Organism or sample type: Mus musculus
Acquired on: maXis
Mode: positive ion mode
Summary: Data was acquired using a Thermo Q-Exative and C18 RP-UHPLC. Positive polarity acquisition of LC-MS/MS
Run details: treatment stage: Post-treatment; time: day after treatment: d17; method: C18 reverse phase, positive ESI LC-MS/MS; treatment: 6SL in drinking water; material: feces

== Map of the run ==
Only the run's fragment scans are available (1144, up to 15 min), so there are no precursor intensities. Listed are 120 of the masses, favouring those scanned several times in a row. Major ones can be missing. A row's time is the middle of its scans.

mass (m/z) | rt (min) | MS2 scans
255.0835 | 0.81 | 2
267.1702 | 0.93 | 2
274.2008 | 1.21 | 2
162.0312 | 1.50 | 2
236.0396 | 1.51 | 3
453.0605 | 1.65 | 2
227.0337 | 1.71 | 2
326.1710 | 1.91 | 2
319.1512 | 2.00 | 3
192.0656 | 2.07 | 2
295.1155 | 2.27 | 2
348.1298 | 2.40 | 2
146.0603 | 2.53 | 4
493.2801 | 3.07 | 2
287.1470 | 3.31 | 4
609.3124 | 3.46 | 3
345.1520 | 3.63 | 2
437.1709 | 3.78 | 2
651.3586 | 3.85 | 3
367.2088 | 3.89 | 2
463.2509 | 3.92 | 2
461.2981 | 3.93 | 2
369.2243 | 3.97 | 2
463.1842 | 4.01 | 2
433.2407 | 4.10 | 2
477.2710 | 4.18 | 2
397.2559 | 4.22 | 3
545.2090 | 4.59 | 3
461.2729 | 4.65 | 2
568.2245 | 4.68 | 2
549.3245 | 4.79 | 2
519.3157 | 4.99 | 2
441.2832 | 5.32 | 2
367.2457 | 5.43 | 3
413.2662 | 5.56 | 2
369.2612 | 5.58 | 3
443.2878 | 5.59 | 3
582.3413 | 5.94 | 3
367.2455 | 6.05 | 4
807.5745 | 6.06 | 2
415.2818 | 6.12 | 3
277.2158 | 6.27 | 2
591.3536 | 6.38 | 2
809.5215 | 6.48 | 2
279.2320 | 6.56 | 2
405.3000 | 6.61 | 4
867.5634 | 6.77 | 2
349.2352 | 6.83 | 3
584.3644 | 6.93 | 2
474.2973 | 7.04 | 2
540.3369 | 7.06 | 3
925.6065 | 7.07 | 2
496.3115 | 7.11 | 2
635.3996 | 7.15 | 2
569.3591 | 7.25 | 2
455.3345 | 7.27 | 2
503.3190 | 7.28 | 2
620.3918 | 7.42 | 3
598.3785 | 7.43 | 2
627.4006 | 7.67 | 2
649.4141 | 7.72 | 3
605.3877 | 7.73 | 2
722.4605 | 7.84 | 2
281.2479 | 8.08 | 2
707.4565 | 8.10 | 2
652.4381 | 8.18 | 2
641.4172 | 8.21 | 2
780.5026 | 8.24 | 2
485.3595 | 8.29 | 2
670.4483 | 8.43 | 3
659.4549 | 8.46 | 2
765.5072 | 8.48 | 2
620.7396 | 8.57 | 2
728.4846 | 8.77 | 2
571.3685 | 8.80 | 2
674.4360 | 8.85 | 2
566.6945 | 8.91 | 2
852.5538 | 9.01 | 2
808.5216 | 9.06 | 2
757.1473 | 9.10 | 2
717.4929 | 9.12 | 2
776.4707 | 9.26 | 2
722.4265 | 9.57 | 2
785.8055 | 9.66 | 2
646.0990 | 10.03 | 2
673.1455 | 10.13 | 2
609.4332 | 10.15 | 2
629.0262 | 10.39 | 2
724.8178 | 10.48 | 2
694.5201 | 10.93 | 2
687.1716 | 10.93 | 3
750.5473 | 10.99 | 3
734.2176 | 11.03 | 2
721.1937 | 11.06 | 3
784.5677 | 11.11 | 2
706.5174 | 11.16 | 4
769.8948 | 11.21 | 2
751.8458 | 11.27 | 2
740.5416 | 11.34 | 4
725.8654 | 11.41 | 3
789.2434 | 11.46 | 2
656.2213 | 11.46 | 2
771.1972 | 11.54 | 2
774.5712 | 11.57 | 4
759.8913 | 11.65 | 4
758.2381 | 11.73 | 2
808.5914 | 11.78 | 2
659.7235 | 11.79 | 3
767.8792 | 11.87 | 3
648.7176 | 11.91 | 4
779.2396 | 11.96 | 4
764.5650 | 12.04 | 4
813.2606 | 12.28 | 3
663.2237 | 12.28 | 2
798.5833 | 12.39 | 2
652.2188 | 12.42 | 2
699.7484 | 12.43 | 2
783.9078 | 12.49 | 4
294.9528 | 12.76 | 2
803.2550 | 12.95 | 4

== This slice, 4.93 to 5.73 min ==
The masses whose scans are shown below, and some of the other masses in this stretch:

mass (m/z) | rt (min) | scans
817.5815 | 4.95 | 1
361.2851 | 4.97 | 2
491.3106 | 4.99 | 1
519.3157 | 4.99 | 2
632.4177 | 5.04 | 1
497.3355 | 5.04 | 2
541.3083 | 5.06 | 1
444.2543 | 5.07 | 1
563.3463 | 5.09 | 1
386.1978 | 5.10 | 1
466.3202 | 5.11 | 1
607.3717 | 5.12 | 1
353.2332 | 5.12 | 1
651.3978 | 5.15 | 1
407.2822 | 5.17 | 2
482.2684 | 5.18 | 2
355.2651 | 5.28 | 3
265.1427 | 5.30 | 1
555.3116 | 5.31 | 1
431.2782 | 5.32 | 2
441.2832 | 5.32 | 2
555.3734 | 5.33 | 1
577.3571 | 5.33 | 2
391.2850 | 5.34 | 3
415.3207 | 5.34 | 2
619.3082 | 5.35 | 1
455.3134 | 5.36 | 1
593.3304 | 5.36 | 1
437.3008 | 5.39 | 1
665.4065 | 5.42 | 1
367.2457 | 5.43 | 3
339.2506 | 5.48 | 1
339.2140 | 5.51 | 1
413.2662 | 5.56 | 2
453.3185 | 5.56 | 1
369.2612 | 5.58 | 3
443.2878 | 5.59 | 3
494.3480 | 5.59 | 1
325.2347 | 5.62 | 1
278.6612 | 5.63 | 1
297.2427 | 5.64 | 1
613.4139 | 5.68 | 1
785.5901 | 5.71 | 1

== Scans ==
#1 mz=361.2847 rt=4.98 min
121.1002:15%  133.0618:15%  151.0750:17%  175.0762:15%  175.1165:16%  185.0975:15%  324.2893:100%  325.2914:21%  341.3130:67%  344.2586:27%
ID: The ion is C22H37N2O2+. This scan alone may not settle the call. Much of the strong signal is not assigned to this ion.

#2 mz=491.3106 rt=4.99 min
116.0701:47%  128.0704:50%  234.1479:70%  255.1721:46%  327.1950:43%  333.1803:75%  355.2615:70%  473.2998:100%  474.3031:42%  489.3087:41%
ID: Ion formula probably C27H43N2O6+. This scan alone may not settle the call.
Peaks:
- m/z 116.0701 C5H10NO2+
- m/z 128.0704 C6H10NO2+
- m/z 234.1479 C14H20NO2+
- m/z 327.1950 C21H27O3+
- m/z 333.1803 C18H25N2O4+
- m/z 355.2615 C24H35O2+
- m/z 473.2998 C27H41N2O5+

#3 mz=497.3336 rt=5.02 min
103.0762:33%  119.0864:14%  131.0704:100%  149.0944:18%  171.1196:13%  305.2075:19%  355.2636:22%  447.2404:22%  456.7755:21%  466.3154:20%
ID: Ion formula probably C24H49O10+. This ion alone may not settle the call.

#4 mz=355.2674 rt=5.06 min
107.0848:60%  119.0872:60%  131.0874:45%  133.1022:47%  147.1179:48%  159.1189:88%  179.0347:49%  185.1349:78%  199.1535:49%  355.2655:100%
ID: Small ions: 107.0848 C8H11+. No confident formula. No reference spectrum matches.

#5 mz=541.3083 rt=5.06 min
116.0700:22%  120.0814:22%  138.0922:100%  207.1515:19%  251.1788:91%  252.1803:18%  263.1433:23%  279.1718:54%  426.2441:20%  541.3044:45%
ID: Small ions: 120.0814 C8H10N+, 116.0700 C5H10NO2+. Often a marker: 120.0814 (phenylalanine immonium); isomers are possible. No confident formula. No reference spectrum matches.

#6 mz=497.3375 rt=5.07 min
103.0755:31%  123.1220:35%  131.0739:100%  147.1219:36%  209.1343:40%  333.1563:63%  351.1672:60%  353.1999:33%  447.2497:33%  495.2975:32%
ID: Small ions: 103.0755 C5H11O2+. No confident formula. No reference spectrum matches.

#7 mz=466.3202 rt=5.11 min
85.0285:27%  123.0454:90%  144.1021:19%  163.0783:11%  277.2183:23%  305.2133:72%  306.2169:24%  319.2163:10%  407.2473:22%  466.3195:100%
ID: Neutral losses: C3H9N to 407.2473. Small ions: 144.1021 C7H14NO2+, 85.0285 C4H5O2+. No confident formula. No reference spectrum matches.

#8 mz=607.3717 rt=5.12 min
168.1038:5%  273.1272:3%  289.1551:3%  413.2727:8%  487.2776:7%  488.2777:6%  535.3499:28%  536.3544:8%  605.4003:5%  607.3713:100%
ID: No confident formula. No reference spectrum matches.

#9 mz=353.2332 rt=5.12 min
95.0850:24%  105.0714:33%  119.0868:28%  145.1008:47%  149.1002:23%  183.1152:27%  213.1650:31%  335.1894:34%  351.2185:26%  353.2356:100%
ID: Small ions: 145.1008 C11H13+, 95.0850 C7H11+. No confident formula. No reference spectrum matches.

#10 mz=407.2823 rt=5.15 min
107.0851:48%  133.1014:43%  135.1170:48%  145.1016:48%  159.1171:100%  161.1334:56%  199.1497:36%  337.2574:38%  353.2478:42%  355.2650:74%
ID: The ion is C24H39O5+. Class: Steroids and steroid derivatives.
Peaks:
- m/z 107.0851 C8H11+
- m/z 133.1014 C10H13+
- m/z 135.1170 C10H15+
- m/z 145.1016 C11H13+
- m/z 159.1171 C12H15+
- m/z 353.2478 C24H33O2+

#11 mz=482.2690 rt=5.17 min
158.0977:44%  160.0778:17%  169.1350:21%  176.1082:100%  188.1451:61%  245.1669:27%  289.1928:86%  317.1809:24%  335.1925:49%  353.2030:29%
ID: No confident formula. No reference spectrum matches.

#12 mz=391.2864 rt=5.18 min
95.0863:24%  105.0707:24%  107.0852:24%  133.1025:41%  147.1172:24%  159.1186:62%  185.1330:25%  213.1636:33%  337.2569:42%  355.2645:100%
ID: C24H39O4+; most likely C24H38O4 as [M+H]+. No structure assigned.
Structure candidates for C24H38O4 [M+H]+, most likely first:
- 3beta,6beta-Dihydroxychol-4-en-24-oic Acid, CC(CCC(=O)O)C1CCC2C3CC(O)C4=CC(O)CCC4(C)C3CCC12C (6%)
- 3beta,7beta-Dihydroxychol-5-en-24-oic Acid, CC(CCC(=O)O)C1CCC2C3C(O)C=C4CC(O)CCC4(C)C3CCC12C (6%)
- something else (88%)
Peaks:
- m/z 95.0863 C7H11+
- m/z 105.0707 C8H9+
- m/z 107.0852 C8H11+
- m/z 147.1172 C11H15+
- m/z 185.1330 C14H17+
- m/z 213.1636 C16H21+
- m/z 355.2645 C24H35O2+

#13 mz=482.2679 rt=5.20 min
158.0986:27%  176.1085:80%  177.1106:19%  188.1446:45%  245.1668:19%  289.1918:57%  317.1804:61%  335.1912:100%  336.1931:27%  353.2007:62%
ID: No confident formula. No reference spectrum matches.

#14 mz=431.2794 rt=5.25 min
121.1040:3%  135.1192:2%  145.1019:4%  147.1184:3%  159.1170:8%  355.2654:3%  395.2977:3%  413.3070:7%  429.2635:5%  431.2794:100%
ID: Ion formula probably C26H39O5+.

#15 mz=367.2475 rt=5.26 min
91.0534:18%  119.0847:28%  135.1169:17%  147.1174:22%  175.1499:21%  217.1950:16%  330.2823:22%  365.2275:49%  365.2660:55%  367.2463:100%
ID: Small ions: 147.1174 C11H15+, 135.1169 C10H15+, 119.0847 C9H11+, 91.0534 C7H7+. Often a marker: 91.0534 (benzyl or tropylium); isomers are possible. No confident formula. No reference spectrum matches.

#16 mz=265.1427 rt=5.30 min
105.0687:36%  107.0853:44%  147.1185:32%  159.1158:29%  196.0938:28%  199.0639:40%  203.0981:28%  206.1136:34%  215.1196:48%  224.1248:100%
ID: Ion formula probably C15H21O4+. Much of the strong signal is not assigned to this ion.

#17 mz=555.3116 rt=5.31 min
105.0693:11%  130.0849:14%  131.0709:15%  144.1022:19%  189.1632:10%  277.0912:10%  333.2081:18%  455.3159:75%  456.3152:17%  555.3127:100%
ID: Small ions: 144.1022 C7H14NO2+, 131.0709 C6H11O3+, 105.0693 C8H9+. No confident formula. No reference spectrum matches.

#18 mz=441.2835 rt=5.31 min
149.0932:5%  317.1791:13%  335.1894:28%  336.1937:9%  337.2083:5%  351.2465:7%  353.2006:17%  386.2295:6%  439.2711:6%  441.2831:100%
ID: No confident formula. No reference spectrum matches.

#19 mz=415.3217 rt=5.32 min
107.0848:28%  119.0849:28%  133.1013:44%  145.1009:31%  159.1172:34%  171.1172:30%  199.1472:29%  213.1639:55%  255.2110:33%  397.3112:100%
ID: The ion is C27H43O3+. Class: Steroids and steroid derivatives.
Peaks:
- m/z 107.0848 C8H11+
- m/z 119.0849 C9H11+
- m/z 133.1013 C10H13+
- m/z 145.1009 C11H13+
- m/z 159.1172 C12H15+
- m/z 171.1172 C13H15+
- m/z 199.1472 C15H19+
- m/z 213.1639 C16H21+
- m/z 255.2110 C19H27+
- m/z 397.3112 C27H41O2+

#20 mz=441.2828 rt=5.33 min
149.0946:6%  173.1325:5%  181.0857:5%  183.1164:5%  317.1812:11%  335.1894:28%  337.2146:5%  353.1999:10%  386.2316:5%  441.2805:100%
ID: Small ions: 173.1325 C13H17+. No confident formula. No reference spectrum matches.

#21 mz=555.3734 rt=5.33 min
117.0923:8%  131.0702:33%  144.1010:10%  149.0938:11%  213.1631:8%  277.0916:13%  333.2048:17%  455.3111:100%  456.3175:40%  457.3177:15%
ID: Small ions: 131.0702 C6H11O3+. No confident formula. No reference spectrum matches.

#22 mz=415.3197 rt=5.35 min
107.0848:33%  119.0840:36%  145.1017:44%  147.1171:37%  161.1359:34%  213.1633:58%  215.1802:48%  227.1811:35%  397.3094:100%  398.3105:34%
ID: C27H43O3+; most likely C27H46O5 as [M+H-2H2O]+. No structure assigned. This scan alone may not settle the call.
Structure candidates for C27H46O5 [M+H-2H2O]+, most likely first:
- trihydroxycholestanoic acid, CC(CCCC(C)C1CCC2C3C(O)CC4CC(O)CCC4(C)C3CC(O)C12C)C(=O)O (5%)
- 1beta,3alpha,7alpha-trihydroxy-5beta-cholestan-26-oic acid, CC(CCCC(C)C1CCC2C3C(O)CC4CC(O)CC(O)C4(C)C3CCC12C)C(=O)O (4%)
- CC(CCCC(C)C1CC(O)C2C3C(O)CC4CC(O)CCC4(C)C3CCC12C)C(=O)O (3%)
- CC(CCCC(C)C1C(O)CC2C3C(O)CC4CC(O)CCC4(C)C3CCC21C)C(=O)O (3%)
- something else (85%)
Peaks:
- m/z 107.0848 C8H11+
- m/z 145.1017 C11H13+
- m/z 147.1171 C11H15+
- m/z 213.1633 C16H21+
- m/z 215.1802 C16H23+
- m/z 397.3094 C27H41O2+

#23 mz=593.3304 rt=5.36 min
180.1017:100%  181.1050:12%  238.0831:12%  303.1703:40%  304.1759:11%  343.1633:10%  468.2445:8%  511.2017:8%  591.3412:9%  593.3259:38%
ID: Ion formula probably C33H45N4O6+. Class: Tetrapyrroles and derivatives.
Structure candidates for C33H44N4O6 [M+H]+, most likely first:
- Urobilinogen, CCC1=C(C)C(Cc2[nH]c(Cc3[nH]c(CC4NC(=O)C(C)=C4CC)c(C)c3CCC(=O)O)c(CCC(=O)O)c2C)NC1=O (47%)
- something else (53%)
Peaks:
- m/z 180.1017 C10H14NO2+
- m/z 303.1703 C17H23N2O3+
- m/z 343.1633 C19H23N2O4+
- m/z 593.3259 precursor

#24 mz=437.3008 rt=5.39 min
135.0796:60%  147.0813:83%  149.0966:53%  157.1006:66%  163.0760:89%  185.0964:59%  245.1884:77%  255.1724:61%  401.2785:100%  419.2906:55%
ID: Ion formula probably C24H41N2O5+.
Peaks:
- m/z 135.0796 C9H11O+
- m/z 149.0966 C10H13O+
- m/z 157.1006 C12H13+
- m/z 163.0760 C10H11O2+
- m/z 185.0964 C13H13O+
- m/z 245.1884 C17H25O+
- m/z 401.2785 C24H37N2O3+
- m/z 419.2906 C24H39N2O4+

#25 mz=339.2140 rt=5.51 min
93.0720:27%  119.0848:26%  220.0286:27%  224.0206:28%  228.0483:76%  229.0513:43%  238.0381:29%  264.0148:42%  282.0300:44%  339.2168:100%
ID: Small ions: 119.0848 C9H11+. No confident formula. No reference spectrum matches.

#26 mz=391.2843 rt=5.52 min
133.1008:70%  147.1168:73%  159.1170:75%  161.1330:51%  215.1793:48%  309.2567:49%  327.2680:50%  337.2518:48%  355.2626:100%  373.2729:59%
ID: C24H39O4+; most likely C24H38O4 as [M+H]+. No structure assigned. Class: Steroids and steroid derivatives.
Structure candidates for C24H38O4 [M+H]+, most likely first:
- CC(CCC(=O)O)C1CCC2C3CC(=O)C4CC(O)CCC4(C)C3CCC12C (9%)
- 3beta,7beta-Dihydroxychol-5-en-24-oic Acid, CC(CCC(=O)O)C1CCC2C3C(O)C=C4CC(O)CCC4(C)C3CCC12C (5%)
- something else (86%)
Peaks:
- m/z 133.1008 C10H13+
- m/z 147.1168 C11H15+
- m/z 159.1170 C12H15+
- m/z 161.1330 C12H17+
- m/z 215.1793 C16H23+
- m/z 309.2567 C23H33+
- m/z 327.2680 C23H35O+
- m/z 337.2518 C24H33O+
- m/z 355.2626 C24H35O2+
- m/z 373.2729 C24H37O3+

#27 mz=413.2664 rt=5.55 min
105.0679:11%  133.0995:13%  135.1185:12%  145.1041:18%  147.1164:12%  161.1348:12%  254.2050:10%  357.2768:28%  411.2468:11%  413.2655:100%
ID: C24H38NaO4+; most likely C24H38O4 as [M+Na]+. No structure assigned. Class: Steroids and steroid derivatives.
Structure candidates for C24H38O4 [M+Na]+, most likely first:
- Apocholic acid, CC(CCC(=O)O)C1CCC2=C3CCC4CC(O)CCC4(C)C3CC(O)C21C (47%)
- 3alpha,12beta-Dihydroxy-5beta-chol-6-en-24-oic Acid, CC(CCC(=O)O)C1CCC2C3C=CC4CC(O)CCC4(C)C3CC(O)C12C (4%)
- something else (49%)
Peaks:
- m/z 147.1164 C11H15+
- m/z 413.2655 precursor

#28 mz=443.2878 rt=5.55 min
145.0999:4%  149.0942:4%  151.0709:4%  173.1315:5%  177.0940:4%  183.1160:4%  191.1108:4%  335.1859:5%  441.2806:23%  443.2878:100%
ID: Ion formula probably C24H40N2NaO4+. This scan alone may not settle the call.

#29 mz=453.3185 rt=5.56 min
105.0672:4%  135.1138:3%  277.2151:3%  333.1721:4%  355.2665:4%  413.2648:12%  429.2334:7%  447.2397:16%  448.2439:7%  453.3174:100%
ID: Ion formula probably C24H46NaO6+.

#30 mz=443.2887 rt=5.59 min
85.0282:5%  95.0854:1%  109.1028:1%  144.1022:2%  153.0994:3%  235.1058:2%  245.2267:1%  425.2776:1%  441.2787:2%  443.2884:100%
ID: Ion formula probably C24H40N2NaO4+. This scan alone may not settle the call.
Peaks:
- m/z 85.0282 C4H5O2+
- m/z 95.0854 C7H11+
- m/z 144.1022 C7H14NO2+
- m/z 153.0994 C6H14N2NaO+
- m/z 235.1058 C10H16N2NaO3+
- m/z 245.2267 C18H29+
- m/z 425.2776 C24H38N2NaO3+
- m/z 443.2884 precursor

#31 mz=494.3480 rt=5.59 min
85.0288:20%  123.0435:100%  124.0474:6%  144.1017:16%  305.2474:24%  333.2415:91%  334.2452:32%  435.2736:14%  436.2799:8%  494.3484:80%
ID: Ion formula probably C28H48NO6+. This scan alone may not settle the call.
Peaks:
- m/z 85.0288 C4H5O2+
- m/z 123.0435 C7H7O2+
- m/z 144.1017 C7H14NO2+
- m/z 305.2474 C20H33O2+
- m/z 333.2415 C21H33O3+
- m/z 435.2736 C25H39O6+
- m/z 494.3484 precursor

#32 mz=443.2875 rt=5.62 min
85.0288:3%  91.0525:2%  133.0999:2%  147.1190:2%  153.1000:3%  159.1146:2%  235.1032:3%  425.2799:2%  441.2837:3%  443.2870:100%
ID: Ion formula probably C24H40N2NaO4+. This scan alone may not settle the call.
Peaks:
- m/z 85.0288 C4H5O2+
- m/z 153.1000 C6H14N2NaO+
- m/z 443.2870 precursor

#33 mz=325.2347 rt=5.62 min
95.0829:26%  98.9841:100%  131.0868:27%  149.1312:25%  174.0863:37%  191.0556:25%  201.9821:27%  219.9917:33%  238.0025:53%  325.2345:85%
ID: No confident formula. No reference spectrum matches.

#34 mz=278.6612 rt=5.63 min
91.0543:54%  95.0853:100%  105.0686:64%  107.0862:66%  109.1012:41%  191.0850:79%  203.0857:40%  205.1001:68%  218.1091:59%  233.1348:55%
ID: No confident formula. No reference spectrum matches.

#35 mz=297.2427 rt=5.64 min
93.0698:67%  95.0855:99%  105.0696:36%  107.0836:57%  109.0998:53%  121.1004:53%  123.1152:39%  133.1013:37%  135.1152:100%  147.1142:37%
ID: The ion is C18H33O3+.

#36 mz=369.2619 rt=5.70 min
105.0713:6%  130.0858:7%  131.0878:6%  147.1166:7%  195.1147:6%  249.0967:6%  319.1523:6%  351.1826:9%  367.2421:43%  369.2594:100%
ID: Small ions: 147.1166 C11H15+. No confident formula. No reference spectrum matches.

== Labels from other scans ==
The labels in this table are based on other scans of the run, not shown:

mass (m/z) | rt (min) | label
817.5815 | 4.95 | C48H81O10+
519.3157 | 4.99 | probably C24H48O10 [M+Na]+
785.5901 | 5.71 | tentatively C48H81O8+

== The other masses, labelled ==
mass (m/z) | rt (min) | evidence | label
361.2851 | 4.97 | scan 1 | probably C22H37N2O2+ (the spectrum may be mixed)
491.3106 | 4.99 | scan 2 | tentatively C27H43N2O6+
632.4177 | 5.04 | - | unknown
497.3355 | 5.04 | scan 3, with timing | probably [M+H]+ of the molecule that gives 519.3157 (C24H48O10)
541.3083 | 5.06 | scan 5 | unknown
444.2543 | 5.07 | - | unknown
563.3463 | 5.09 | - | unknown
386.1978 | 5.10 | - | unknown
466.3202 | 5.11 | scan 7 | unknown
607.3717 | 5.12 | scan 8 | unknown
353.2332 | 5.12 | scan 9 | unknown
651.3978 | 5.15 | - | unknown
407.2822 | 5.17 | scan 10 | C24H39O5+
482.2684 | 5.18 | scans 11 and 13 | unknown
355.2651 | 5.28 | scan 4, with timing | probably [M+H-2H2O]+ of the molecule that gives 391.2850 (C24H38O4)
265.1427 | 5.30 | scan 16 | tentatively C15H21O4+ (the spectrum may be mixed)
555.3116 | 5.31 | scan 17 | unknown
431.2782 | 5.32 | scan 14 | tentatively C26H39O5+
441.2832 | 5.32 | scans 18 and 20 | unknown
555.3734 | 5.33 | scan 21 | unknown
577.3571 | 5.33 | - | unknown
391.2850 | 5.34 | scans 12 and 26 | probably C24H38O4 [M+H]+
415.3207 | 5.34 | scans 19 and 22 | probably C27H46O5 [M+H-2H2O]+
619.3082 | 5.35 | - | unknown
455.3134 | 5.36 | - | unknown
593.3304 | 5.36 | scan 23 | tentatively C33H45N4O6+
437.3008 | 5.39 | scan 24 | tentatively C24H41N2O5+
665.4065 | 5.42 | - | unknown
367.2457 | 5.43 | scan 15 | unknown
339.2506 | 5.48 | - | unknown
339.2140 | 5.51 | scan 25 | unknown
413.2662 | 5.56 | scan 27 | probably C24H38O4 [M+Na]+
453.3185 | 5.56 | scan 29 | tentatively C24H46NaO6+
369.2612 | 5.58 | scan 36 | unknown
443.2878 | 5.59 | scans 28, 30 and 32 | tentatively C24H40N2NaO4+
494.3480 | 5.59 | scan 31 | tentatively C28H48NO6+
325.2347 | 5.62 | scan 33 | unknown
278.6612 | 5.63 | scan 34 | unknown
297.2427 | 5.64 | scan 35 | probably C18H33O3+
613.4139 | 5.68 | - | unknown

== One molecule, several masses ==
- At 4.99 min, 2 masses probably come from one molecule, C24H48O10: 519.3157 [M+Na]+ and 497.3355 [M+H]+.
- At 5.34 min, 2 masses probably come from one molecule, C24H38O4: 391.2850 [M+H]+ and 355.2651 [M+H-2H2O]+.